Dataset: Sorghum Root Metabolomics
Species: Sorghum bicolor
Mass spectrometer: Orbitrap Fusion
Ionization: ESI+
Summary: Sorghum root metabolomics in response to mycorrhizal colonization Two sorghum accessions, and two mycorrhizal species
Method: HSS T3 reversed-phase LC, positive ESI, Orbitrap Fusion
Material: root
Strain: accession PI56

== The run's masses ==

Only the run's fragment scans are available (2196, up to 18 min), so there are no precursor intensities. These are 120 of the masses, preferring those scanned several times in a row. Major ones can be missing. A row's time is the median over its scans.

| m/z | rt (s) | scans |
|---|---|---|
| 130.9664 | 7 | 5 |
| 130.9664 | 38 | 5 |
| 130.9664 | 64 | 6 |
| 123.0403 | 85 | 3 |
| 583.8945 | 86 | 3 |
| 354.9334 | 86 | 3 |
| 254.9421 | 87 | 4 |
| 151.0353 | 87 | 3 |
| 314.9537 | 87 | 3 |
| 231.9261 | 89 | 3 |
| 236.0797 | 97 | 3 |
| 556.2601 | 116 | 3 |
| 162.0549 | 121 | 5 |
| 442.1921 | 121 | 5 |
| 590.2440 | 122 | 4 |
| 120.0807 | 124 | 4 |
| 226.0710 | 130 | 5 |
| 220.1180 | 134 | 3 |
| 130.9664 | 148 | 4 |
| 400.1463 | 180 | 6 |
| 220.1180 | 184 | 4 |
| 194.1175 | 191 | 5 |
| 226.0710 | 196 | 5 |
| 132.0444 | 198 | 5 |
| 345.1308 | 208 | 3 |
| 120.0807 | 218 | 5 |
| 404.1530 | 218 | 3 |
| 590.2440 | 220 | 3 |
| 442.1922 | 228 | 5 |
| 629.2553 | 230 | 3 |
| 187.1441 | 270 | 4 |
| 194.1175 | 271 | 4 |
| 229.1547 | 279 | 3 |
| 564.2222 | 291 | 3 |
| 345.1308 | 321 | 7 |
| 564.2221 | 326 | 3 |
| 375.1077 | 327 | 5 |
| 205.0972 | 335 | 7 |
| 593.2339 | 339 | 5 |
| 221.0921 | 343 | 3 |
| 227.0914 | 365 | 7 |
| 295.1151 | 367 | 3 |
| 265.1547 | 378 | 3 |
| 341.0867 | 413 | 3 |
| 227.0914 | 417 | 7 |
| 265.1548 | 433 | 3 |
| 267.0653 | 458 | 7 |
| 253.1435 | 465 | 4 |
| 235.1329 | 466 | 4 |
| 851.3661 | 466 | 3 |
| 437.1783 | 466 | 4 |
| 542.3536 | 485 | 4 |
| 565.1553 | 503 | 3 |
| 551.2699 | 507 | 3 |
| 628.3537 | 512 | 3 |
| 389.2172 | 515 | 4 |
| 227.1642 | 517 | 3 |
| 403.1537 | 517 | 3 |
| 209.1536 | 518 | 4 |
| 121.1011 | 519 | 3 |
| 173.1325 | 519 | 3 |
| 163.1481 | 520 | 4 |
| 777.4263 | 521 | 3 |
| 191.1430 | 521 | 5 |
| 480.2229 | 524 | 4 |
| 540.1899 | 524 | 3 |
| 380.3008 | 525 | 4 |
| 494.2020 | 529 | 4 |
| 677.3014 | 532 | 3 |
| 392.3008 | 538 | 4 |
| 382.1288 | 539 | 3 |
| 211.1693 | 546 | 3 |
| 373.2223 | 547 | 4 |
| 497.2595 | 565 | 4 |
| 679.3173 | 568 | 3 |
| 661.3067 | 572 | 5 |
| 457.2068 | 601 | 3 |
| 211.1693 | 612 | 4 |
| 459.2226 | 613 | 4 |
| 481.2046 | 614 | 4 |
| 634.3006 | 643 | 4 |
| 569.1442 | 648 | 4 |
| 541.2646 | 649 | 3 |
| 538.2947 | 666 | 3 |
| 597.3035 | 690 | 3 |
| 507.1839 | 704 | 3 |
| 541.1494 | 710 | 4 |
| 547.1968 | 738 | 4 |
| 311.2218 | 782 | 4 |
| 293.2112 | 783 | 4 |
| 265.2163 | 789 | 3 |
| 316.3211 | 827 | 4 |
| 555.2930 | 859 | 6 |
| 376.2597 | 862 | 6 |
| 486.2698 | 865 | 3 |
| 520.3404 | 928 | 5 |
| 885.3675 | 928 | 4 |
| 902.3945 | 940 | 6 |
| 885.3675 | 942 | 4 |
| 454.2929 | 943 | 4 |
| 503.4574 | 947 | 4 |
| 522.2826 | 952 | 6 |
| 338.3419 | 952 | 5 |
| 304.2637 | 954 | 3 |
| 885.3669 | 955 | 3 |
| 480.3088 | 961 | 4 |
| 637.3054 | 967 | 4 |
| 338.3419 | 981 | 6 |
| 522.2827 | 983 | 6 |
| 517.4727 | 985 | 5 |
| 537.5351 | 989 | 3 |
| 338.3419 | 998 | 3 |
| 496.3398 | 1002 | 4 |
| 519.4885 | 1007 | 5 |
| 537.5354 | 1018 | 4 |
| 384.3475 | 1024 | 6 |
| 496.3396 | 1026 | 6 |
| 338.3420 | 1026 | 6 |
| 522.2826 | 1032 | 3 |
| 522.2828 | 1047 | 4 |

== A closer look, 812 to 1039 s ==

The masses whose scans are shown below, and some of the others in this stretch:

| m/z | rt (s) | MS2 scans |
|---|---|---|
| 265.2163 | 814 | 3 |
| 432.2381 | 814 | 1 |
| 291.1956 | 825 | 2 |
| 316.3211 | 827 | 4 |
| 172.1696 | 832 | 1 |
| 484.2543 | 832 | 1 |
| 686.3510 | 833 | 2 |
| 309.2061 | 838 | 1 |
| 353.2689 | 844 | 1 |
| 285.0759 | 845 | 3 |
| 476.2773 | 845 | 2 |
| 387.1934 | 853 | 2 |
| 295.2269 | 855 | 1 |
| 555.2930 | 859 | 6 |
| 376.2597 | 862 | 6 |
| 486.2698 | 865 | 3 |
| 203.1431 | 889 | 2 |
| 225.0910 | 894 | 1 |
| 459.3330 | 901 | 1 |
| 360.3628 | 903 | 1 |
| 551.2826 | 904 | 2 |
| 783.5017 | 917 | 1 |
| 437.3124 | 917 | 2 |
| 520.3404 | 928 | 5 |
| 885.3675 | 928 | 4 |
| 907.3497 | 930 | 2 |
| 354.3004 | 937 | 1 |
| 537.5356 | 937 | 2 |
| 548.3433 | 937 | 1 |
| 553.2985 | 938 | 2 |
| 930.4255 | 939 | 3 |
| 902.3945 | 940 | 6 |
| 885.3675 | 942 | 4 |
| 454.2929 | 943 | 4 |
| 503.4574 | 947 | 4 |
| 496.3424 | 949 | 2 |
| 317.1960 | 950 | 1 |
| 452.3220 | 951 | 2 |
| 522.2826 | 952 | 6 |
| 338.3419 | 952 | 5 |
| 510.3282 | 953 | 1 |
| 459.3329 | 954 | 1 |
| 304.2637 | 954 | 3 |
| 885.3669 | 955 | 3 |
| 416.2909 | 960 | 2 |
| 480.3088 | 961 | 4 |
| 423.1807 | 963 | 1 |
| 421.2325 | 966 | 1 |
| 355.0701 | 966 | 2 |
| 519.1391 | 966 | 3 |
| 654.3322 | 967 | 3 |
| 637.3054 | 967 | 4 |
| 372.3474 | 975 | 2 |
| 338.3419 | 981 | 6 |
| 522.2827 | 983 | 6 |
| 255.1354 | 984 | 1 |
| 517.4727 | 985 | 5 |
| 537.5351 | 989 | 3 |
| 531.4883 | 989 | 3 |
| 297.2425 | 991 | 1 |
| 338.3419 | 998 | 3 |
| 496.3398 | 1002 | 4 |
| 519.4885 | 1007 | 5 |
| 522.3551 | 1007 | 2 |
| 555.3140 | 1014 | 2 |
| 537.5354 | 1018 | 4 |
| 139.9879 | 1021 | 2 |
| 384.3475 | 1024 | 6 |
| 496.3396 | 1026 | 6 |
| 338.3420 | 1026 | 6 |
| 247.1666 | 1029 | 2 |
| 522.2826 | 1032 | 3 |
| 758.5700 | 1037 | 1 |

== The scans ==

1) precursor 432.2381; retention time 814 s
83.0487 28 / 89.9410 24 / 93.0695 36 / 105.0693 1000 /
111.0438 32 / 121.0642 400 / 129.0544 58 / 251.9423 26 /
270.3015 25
The ion is C24H34NO6+.
Peaks: 129.0544: C6H9O3+; 121.0642: C8H9O+; 105.0693: C8H9+

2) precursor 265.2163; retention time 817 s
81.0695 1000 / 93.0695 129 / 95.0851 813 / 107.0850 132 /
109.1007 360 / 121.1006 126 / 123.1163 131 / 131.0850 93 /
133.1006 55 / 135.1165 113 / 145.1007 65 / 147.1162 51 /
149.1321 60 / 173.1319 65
The ion is C17H29O2+.
Peaks: 149.1321: C11H17+; 147.1162: C11H15+; 145.1007: C11H13+; 135.1165: C10H15+; 133.1006: C10H13+; 131.0850: C10H11+; 123.1163: C9H15+; 121.1006: C9H13+; 109.1007: C8H13+; 107.0850: C8H11+; 95.0851: C7H11+; 93.0695: C7H9+; 81.0695: C6H9+

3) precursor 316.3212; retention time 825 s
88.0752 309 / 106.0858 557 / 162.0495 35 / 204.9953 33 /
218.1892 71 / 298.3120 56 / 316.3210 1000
The ion is C19H42NO2+.

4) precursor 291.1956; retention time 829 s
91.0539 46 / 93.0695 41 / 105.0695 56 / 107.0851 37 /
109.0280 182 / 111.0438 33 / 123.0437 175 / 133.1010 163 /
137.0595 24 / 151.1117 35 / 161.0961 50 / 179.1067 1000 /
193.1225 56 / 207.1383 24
The ion is C18H27O3+.
Peaks: 193.1225: C12H17O2+; 179.1067: C11H15O2+; 161.0961: C11H13O+; 133.1010: C10H13+; 123.0437: C7H7O2+; 109.0280: C6H5O2+; 105.0695: C8H9+; 93.0695: C7H9+; 91.0539: C7H7+

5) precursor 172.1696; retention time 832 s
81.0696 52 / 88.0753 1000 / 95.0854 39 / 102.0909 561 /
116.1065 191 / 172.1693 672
C10H22NO+; most likely C10H21NO as [M+H]+. No structure assigned.
Peaks: 172.1693: precursor; 116.1065: C6H14NO+; 102.0909: C5H12NO+; 88.0753: C4H10NO+; 81.0696: C6H9+
Structure candidates for C10H21NO [M+H]+, most likely first: 20% Decanamide, CCCCCCCCCC(N)=O; 80% none of these

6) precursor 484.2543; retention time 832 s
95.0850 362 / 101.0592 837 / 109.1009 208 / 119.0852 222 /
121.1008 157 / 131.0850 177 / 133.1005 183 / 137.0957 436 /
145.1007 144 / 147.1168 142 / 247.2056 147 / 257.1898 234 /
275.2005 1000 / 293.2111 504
Best ion formula, uncertain: C24H38NO9+.
Peaks: 293.2111: C18H29O3+; 275.2005: C18H27O2+; 257.1898: C18H25O+; 247.2056: C17H27O+; 147.1168: C11H15+; 145.1007: C11H13+; 137.0957: C9H13O+; 133.1005: C10H13+; 131.0850: C10H11+; 121.1008: C9H13+; 119.0852: C9H11+; 109.1009: C8H13+; 101.0592: C5H9O2+; 95.0850: C7H11+

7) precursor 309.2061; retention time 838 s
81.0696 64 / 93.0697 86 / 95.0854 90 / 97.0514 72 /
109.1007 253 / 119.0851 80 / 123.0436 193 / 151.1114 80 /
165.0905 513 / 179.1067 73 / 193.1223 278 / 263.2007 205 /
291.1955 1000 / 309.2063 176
A weak lead: FA 18:4;O2, C18H28O4, [M+H]+.
Peaks: 309.2063: precursor; 291.1955: C18H27O3+; 193.1223: C12H17O2+; 179.1067: C11H15O2+; 165.0905: C10H13O2+; 151.1114: C10H15O+; 123.0436: C7H7O2+; 119.0851: C9H11+; 109.1007: C8H13+; 95.0854: C7H11+; 93.0697: C7H9+; 81.0696: C6H9+

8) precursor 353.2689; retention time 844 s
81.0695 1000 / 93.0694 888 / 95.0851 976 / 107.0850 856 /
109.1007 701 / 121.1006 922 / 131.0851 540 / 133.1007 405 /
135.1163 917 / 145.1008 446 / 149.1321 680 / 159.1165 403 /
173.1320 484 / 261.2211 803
[M+H]+ of MG 18:3, C21H36O4.
Peaks: 261.2211: C18H29O+; 173.1320: C13H17+; 159.1165: C12H15+; 149.1321: C11H17+; 145.1008: C11H13+; 135.1163: C10H15+; 133.1007: C10H13+; 131.0851: C10H11+; 121.1006: C9H13+; 109.1007: C8H13+; 107.0850: C8H11+; 95.0851: C7H11+; 93.0694: C7H9+; 81.0695: C6H9+

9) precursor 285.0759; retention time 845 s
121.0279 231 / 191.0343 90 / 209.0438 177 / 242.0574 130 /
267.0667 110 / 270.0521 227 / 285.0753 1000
The ion is C16H13O5+.
Peaks: 285.0753: precursor; 270.0521: C15H10O5+•; 242.0574: C14H10O4+•; 209.0438: C10H9O5+; 121.0279: C7H5O2+
Structure candidates, most likely first: 10% COc1cc(O)c2c(=O)oc(-c3ccc(O)cc3)cc2c1 as [M+H]+ (in silico); 3% COc1c(C)c(O)cc(C(=O)O)c1C(=O)c1ccccc1O as [M+H-H2O]+; 87% none of these

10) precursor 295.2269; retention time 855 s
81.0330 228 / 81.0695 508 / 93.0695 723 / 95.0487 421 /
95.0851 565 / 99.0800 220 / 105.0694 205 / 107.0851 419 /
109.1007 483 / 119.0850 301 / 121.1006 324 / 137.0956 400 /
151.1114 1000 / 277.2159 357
C18H31O3+; most likely C18H30O3 as [M+H]+. No structure assigned. Class: Fatty Acyls.
Peaks: 277.2159: C18H29O2+; 151.1114: C10H15O+; 137.0956: C9H13O+; 121.1006: C9H13+; 119.0850: C9H11+; 109.1007: C8H13+; 107.0851: C8H11+; 105.0694: C8H9+; 99.0800: C6H11O+; 95.0851: C7H11+; 95.0487: C6H7O+; 93.0695: C7H9+; 81.0695: C6H9+; 81.0330: C5H5O+

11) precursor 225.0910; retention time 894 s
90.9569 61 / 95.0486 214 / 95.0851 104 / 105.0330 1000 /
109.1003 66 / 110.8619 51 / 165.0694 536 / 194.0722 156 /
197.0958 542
The ion is C15H13O2+.
Peaks: 197.0958: C14H13O+; 194.0722: C14H10O+•; 165.0694: C13H9+; 105.0330: C7H5O+; 95.0486: C6H7O+

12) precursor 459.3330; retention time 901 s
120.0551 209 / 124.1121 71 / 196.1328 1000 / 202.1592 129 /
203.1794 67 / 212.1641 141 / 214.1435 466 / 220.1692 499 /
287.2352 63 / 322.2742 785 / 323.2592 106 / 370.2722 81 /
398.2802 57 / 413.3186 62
By mass alone: 124.1121 C8H14N+, 120.0551 C6H6N3+.

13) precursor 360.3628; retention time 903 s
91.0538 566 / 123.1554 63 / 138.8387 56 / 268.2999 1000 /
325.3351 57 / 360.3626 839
The ion is C25H46N+. Class: Benzene and substituted derivatives.
Peaks: 360.3626: precursor; 268.2999: C18H38N+; 91.0538: C7H7+

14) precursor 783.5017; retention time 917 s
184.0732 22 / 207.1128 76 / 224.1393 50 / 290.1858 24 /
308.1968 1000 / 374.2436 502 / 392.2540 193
The ion is C42H67N6O8+. Class: Benzene and substituted derivatives. Another ion of the same compound would help confirm this.
Peaks: 392.2540: C21H34N3O4+; 224.1393: C11H18N3O2+; 207.1128: C11H15N2O2+

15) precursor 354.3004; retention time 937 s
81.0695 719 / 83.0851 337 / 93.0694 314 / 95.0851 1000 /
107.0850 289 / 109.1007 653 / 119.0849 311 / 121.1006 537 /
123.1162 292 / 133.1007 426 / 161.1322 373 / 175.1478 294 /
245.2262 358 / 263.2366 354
The ion is C21H40NO3+.
Peaks: 263.2366: C18H31O+; 245.2262: C18H29+; 175.1478: C13H19+; 161.1322: C12H17+; 133.1007: C10H13+; 123.1162: C9H15+; 121.1006: C9H13+; 119.0849: C9H11+; 109.1007: C8H13+; 107.0850: C8H11+; 95.0851: C7H11+; 93.0694: C7H9+; 83.0851: C6H11+; 81.0695: C6H9+

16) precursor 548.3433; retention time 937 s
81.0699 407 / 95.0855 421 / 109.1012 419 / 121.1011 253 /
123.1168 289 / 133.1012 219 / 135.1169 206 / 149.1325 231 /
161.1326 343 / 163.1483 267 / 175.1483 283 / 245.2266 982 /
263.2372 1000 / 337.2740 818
C27H50NO10+; most likely C27H46O10 as [M+NH4]+. No structure assigned. Class: Fatty Acyls.
Peaks: 175.1483: C13H19+; 163.1483: C12H19+; 161.1326: C12H17+; 149.1325: C11H17+; 135.1169: C10H15+; 133.1012: C10H13+; 123.1168: C9H15+; 121.1011: C9H13+; 109.1012: C8H13+; 95.0855: C7H11+; 81.0699: C6H9+

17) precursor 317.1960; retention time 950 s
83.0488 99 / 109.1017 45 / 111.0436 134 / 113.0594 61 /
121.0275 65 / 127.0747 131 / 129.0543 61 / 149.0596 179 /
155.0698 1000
Best ion formula, uncertain: C16H29O6+.
Peaks: 155.0698: C8H11O3+; 149.0596: C9H9O2+; 129.0543: C6H9O3+; 127.0747: C7H11O2+; 121.0275: C7H5O2+; 113.0594: C6H9O2+; 111.0436: C6H7O2+; 109.1017: C8H13+; 83.0488: C5H7O+
Structure candidates for C16H30O7 [M+H-H2O]+, most likely first: 18% 6-[2-[2-(2-butoxyethoxy)ethoxy]ethoxy]-6-oxohexanoic acid, CCCCOCCOCCOCCOC(=O)CCCCC(=O)O; 6% CCCCOCCOCCOC(=O)CCCCC(=O)OCCO (in silico); 76% none of these

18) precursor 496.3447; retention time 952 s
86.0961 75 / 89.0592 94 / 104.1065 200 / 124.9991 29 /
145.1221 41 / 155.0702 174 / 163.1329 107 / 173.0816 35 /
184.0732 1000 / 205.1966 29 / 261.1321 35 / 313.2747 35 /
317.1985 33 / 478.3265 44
By mass alone: 155.0702 C8H11O3+, 104.1065 C5H14NO+, 89.0592 C4H9O2+, 86.0961 C5H12N+.

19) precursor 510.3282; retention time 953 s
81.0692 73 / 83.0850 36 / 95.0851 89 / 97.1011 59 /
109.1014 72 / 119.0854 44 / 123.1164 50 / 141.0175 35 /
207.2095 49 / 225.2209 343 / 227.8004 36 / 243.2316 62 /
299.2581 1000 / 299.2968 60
C24H48NO10+; most likely C24H44O10 as [M+NH4]+. No structure assigned. Class: Fatty Acyls.
Peaks: 299.2581: C18H35O3+; 243.2316: C15H31O2+; 225.2209: C15H29O+; 207.2095: C15H27+; 123.1164: C9H15+; 119.0854: C9H11+; 109.1014: C8H13+; 97.1011: C7H13+; 95.0851: C7H11+; 81.0692: C6H9+
Structure candidates for C24H44O10 [M+NH4]+, most likely first: 13% CCCCCCCCCCCCCCC(=O)OCC(O)COC1OC(C(=O)O)C(O)C(O)C1O (in silico); 4% CCCCCCCCCCCCCCC(=O)OCC(CO)OC1OC(C(=O)O)C(O)C(O)C1O (in silico); 83% none of these

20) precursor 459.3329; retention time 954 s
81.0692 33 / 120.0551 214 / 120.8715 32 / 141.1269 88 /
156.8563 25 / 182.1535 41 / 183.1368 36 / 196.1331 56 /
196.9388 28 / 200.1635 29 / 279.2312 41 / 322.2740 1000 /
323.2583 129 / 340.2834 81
By mass alone: 141.1269 C9H17O+, 120.0551 C6H6N3+.

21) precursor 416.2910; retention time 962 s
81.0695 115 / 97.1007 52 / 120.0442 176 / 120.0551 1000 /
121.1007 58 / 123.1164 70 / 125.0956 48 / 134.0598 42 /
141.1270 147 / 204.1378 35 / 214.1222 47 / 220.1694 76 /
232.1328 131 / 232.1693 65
C24H38N3O3+; most likely C24H37N3O3 as [M+H]+. No structure assigned.
Peaks: 232.1693: C15H22NO+; 232.1328: C14H18NO2+; 220.1694: C14H22NO+; 214.1222: C14H16NO+; 141.1270: C9H17O+; 134.0598: C8H8NO+; 125.0956: C8H13O+; 123.1164: C9H15+; 121.1007: C9H13+; 120.0551: C6H6N3+; 120.0442: C7H6NO+; 97.1007: C7H13+; 81.0695: C6H9+

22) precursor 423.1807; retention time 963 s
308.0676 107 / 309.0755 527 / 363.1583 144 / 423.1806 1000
The ion is C25H27O6+.
Peaks: 423.1806: precursor; 363.1583: C23H23O4+; 309.0755: C18H13O5+; 308.0676: C18H12O5+•

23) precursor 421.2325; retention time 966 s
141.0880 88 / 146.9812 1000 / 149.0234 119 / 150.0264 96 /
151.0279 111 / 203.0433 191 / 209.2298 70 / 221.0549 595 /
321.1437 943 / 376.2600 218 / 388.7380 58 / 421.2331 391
C18H39NaO7P+; most likely C18H39O7P as [M+Na]+. No structure assigned. Class: Organic phosphoric acids and derivatives.
Peaks: 421.2331: precursor; 221.0549: C6H15NaO5P+; 203.0433: C6H13NaO4P+; 146.9812: C2H5NaO4P+; 141.0880: C6H14NaO2+
Structure candidates for C18H39O7P [M+Na]+, most likely first: 17% Tri(butoxyethyl)phosphate, CCCCOCCOP(=O)(OCCOCCCC)OCCOCCCC; 83% none of these

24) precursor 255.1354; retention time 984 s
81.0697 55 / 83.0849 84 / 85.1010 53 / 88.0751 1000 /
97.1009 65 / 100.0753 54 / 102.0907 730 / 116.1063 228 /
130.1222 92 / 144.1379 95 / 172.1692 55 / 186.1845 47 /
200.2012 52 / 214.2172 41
By mass alone: 144.1379 C8H18NO+, 130.1222 C7H16NO+, 116.1063 C6H14NO+, 102.0907 C5H12NO+, 100.0753 C5H10NO+, 97.1009 C7H13+, 88.0751 C4H10NO+, 85.1010 C6H13+, 83.0849 C6H11+, 81.0697 C6H9+.

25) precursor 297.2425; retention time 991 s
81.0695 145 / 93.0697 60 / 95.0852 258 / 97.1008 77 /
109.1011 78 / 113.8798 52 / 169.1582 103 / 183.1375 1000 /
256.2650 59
The ion is C18H33O3+.
Peaks: 183.1375: C11H19O2+; 169.1582: C11H21O+; 109.1011: C8H13+; 97.1008: C7H13+; 95.0852: C7H11+; 93.0697: C7H9+; 81.0695: C6H9+

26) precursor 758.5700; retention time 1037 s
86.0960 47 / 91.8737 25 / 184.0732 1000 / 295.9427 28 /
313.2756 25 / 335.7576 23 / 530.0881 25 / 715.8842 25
Level 3: PC 34:2 | C42H80NO8P | [M+H]+.
Peaks: 184.0732: C5H15NO4P+; 86.0960: C5H12N+

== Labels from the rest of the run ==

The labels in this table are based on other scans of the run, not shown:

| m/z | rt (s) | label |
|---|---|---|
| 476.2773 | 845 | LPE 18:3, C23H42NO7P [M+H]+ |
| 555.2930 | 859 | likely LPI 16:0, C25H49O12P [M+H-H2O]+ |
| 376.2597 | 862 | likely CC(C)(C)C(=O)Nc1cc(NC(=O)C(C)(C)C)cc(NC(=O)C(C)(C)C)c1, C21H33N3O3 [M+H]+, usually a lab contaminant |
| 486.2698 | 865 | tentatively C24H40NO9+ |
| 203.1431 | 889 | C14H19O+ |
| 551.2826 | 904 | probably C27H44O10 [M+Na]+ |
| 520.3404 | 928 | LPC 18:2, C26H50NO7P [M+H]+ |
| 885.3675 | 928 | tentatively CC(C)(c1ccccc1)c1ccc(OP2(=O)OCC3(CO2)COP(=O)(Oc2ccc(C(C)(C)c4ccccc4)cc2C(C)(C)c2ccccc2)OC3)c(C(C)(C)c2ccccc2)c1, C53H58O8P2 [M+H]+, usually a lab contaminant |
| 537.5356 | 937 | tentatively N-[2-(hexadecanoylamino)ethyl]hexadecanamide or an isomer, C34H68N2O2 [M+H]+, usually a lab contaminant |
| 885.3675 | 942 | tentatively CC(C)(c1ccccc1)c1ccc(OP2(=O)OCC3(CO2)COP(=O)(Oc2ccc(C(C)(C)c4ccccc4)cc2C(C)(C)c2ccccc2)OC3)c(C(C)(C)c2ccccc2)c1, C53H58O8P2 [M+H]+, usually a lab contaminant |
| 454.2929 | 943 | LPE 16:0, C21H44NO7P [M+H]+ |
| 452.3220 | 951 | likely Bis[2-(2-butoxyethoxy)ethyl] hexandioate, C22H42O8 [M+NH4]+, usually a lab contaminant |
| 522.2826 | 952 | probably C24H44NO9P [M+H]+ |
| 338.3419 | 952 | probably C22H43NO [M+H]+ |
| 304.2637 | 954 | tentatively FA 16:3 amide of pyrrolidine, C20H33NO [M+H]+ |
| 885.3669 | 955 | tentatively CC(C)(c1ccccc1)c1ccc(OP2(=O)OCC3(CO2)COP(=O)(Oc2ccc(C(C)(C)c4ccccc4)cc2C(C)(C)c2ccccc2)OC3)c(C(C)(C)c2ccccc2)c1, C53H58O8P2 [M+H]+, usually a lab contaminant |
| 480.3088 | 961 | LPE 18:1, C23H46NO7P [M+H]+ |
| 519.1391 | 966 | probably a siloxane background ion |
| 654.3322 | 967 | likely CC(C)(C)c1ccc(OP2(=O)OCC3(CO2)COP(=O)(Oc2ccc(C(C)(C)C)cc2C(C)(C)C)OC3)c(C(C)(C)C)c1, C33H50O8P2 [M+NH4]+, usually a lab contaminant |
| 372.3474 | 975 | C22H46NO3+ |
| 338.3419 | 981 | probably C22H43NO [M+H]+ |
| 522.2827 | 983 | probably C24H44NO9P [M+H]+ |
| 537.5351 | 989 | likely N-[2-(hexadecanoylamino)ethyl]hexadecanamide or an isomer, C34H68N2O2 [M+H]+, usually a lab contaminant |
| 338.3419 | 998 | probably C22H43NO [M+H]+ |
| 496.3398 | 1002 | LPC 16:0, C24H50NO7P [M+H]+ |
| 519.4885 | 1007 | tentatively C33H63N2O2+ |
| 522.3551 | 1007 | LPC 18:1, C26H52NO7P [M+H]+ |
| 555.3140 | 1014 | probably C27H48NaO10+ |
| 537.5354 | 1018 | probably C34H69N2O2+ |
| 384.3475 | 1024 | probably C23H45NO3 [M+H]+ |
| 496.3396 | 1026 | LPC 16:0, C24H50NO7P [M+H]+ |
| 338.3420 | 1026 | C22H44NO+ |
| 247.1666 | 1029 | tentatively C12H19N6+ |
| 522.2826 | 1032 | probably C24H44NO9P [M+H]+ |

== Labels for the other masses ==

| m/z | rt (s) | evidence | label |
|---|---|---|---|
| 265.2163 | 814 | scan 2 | C17H29O2+ |
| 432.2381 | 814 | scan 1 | C24H34NO6+ |
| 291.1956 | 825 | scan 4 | C18H27O3+ |
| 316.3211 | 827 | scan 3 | C19H42NO2+ |
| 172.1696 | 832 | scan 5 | probably C10H21NO [M+H]+ |
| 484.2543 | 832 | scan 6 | tentatively C24H38NO9+ |
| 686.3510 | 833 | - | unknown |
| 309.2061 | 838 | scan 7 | tentatively FA 18:4;O2, C18H28O4 [M+H]+ |
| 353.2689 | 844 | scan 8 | MG 18:3, C21H36O4 [M+H]+ |
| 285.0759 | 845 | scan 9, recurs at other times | C16H13O5+ (perhaps background, or a peak's tail) |
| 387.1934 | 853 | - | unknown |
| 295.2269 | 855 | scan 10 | probably C18H30O3 [M+H]+ |
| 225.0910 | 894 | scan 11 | C15H13O2+ |
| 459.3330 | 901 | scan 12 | unknown |
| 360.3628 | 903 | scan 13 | C25H46N+ |
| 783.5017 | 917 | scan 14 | probably C42H67N6O8+ |
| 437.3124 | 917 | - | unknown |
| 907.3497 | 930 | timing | probably [M+Na]+ of the molecule that gives 885.3675 (C53H58O8P2), usually a lab contaminant |
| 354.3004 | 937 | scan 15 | C21H40NO3+ |
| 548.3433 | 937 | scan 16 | probably C27H46O10 [M+NH4]+ |
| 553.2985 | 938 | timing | probably [M+Na]+ of the molecule that gives 548.3433 (C27H46O10) |
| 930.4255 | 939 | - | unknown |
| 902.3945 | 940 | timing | probably [M+NH4]+ of the molecule that gives 885.3675 (C53H58O8P2), usually a lab contaminant |
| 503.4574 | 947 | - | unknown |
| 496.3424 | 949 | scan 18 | unknown |
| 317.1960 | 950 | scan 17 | tentatively C16H29O6+ |
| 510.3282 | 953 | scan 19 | probably C24H44O10 [M+NH4]+ |
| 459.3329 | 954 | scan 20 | unknown |
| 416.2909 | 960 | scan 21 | probably C24H37N3O3 [M+H]+ |
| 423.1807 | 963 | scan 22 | C25H27O6+ |
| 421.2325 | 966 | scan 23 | probably C18H39O7P [M+Na]+ |
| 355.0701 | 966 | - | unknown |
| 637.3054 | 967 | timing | probably [M+H]+ of the molecule that gives 654.3322 (C33H50O8P2), usually a lab contaminant |
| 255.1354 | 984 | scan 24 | unknown |
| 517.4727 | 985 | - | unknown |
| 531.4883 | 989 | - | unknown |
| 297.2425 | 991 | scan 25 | C18H33O3+ |
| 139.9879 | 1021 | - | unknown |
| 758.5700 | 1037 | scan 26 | PC 34:2, C42H80NO8P [M+H]+ |

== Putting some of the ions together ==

- At 928 s, 2 masses probably come from one molecule, tentatively CC(C)(c1ccccc1)c1ccc(OP2(=O)OCC3(CO2)COP(=O)(Oc2ccc(C(C)(C)c4ccccc4)cc2C(C)(C)c2ccccc2)OC3)c(C(C)(C)c2ccccc2)c1 (C53H58O8P2), usually a lab contaminant: 885.3675 [M+H]+ and 907.3497 [M+Na]+.
- At 937 s, 2 masses probably come from one molecule, C27H46O10: 548.3433 [M+NH4]+ and 553.2985 [M+Na]+.
- At 942 s, 2 masses probably come from one molecule, tentatively CC(C)(c1ccccc1)c1ccc(OP2(=O)OCC3(CO2)COP(=O)(Oc2ccc(C(C)(C)c4ccccc4)cc2C(C)(C)c2ccccc2)OC3)c(C(C)(C)c2ccccc2)c1 (C53H58O8P2), usually a lab contaminant: 885.3675 [M+H]+ and 902.3945 [M+NH4]+.
- At 967 s, 2 masses probably come from one molecule, likely CC(C)(C)c1ccc(OP2(=O)OCC3(CO2)COP(=O)(Oc2ccc(C(C)(C)C)cc2C(C)(C)C)OC3)c(C(C)(C)C)c1 (C33H50O8P2), usually a lab contaminant: 654.3322 [M+NH4]+ and 637.3054 [M+H]+.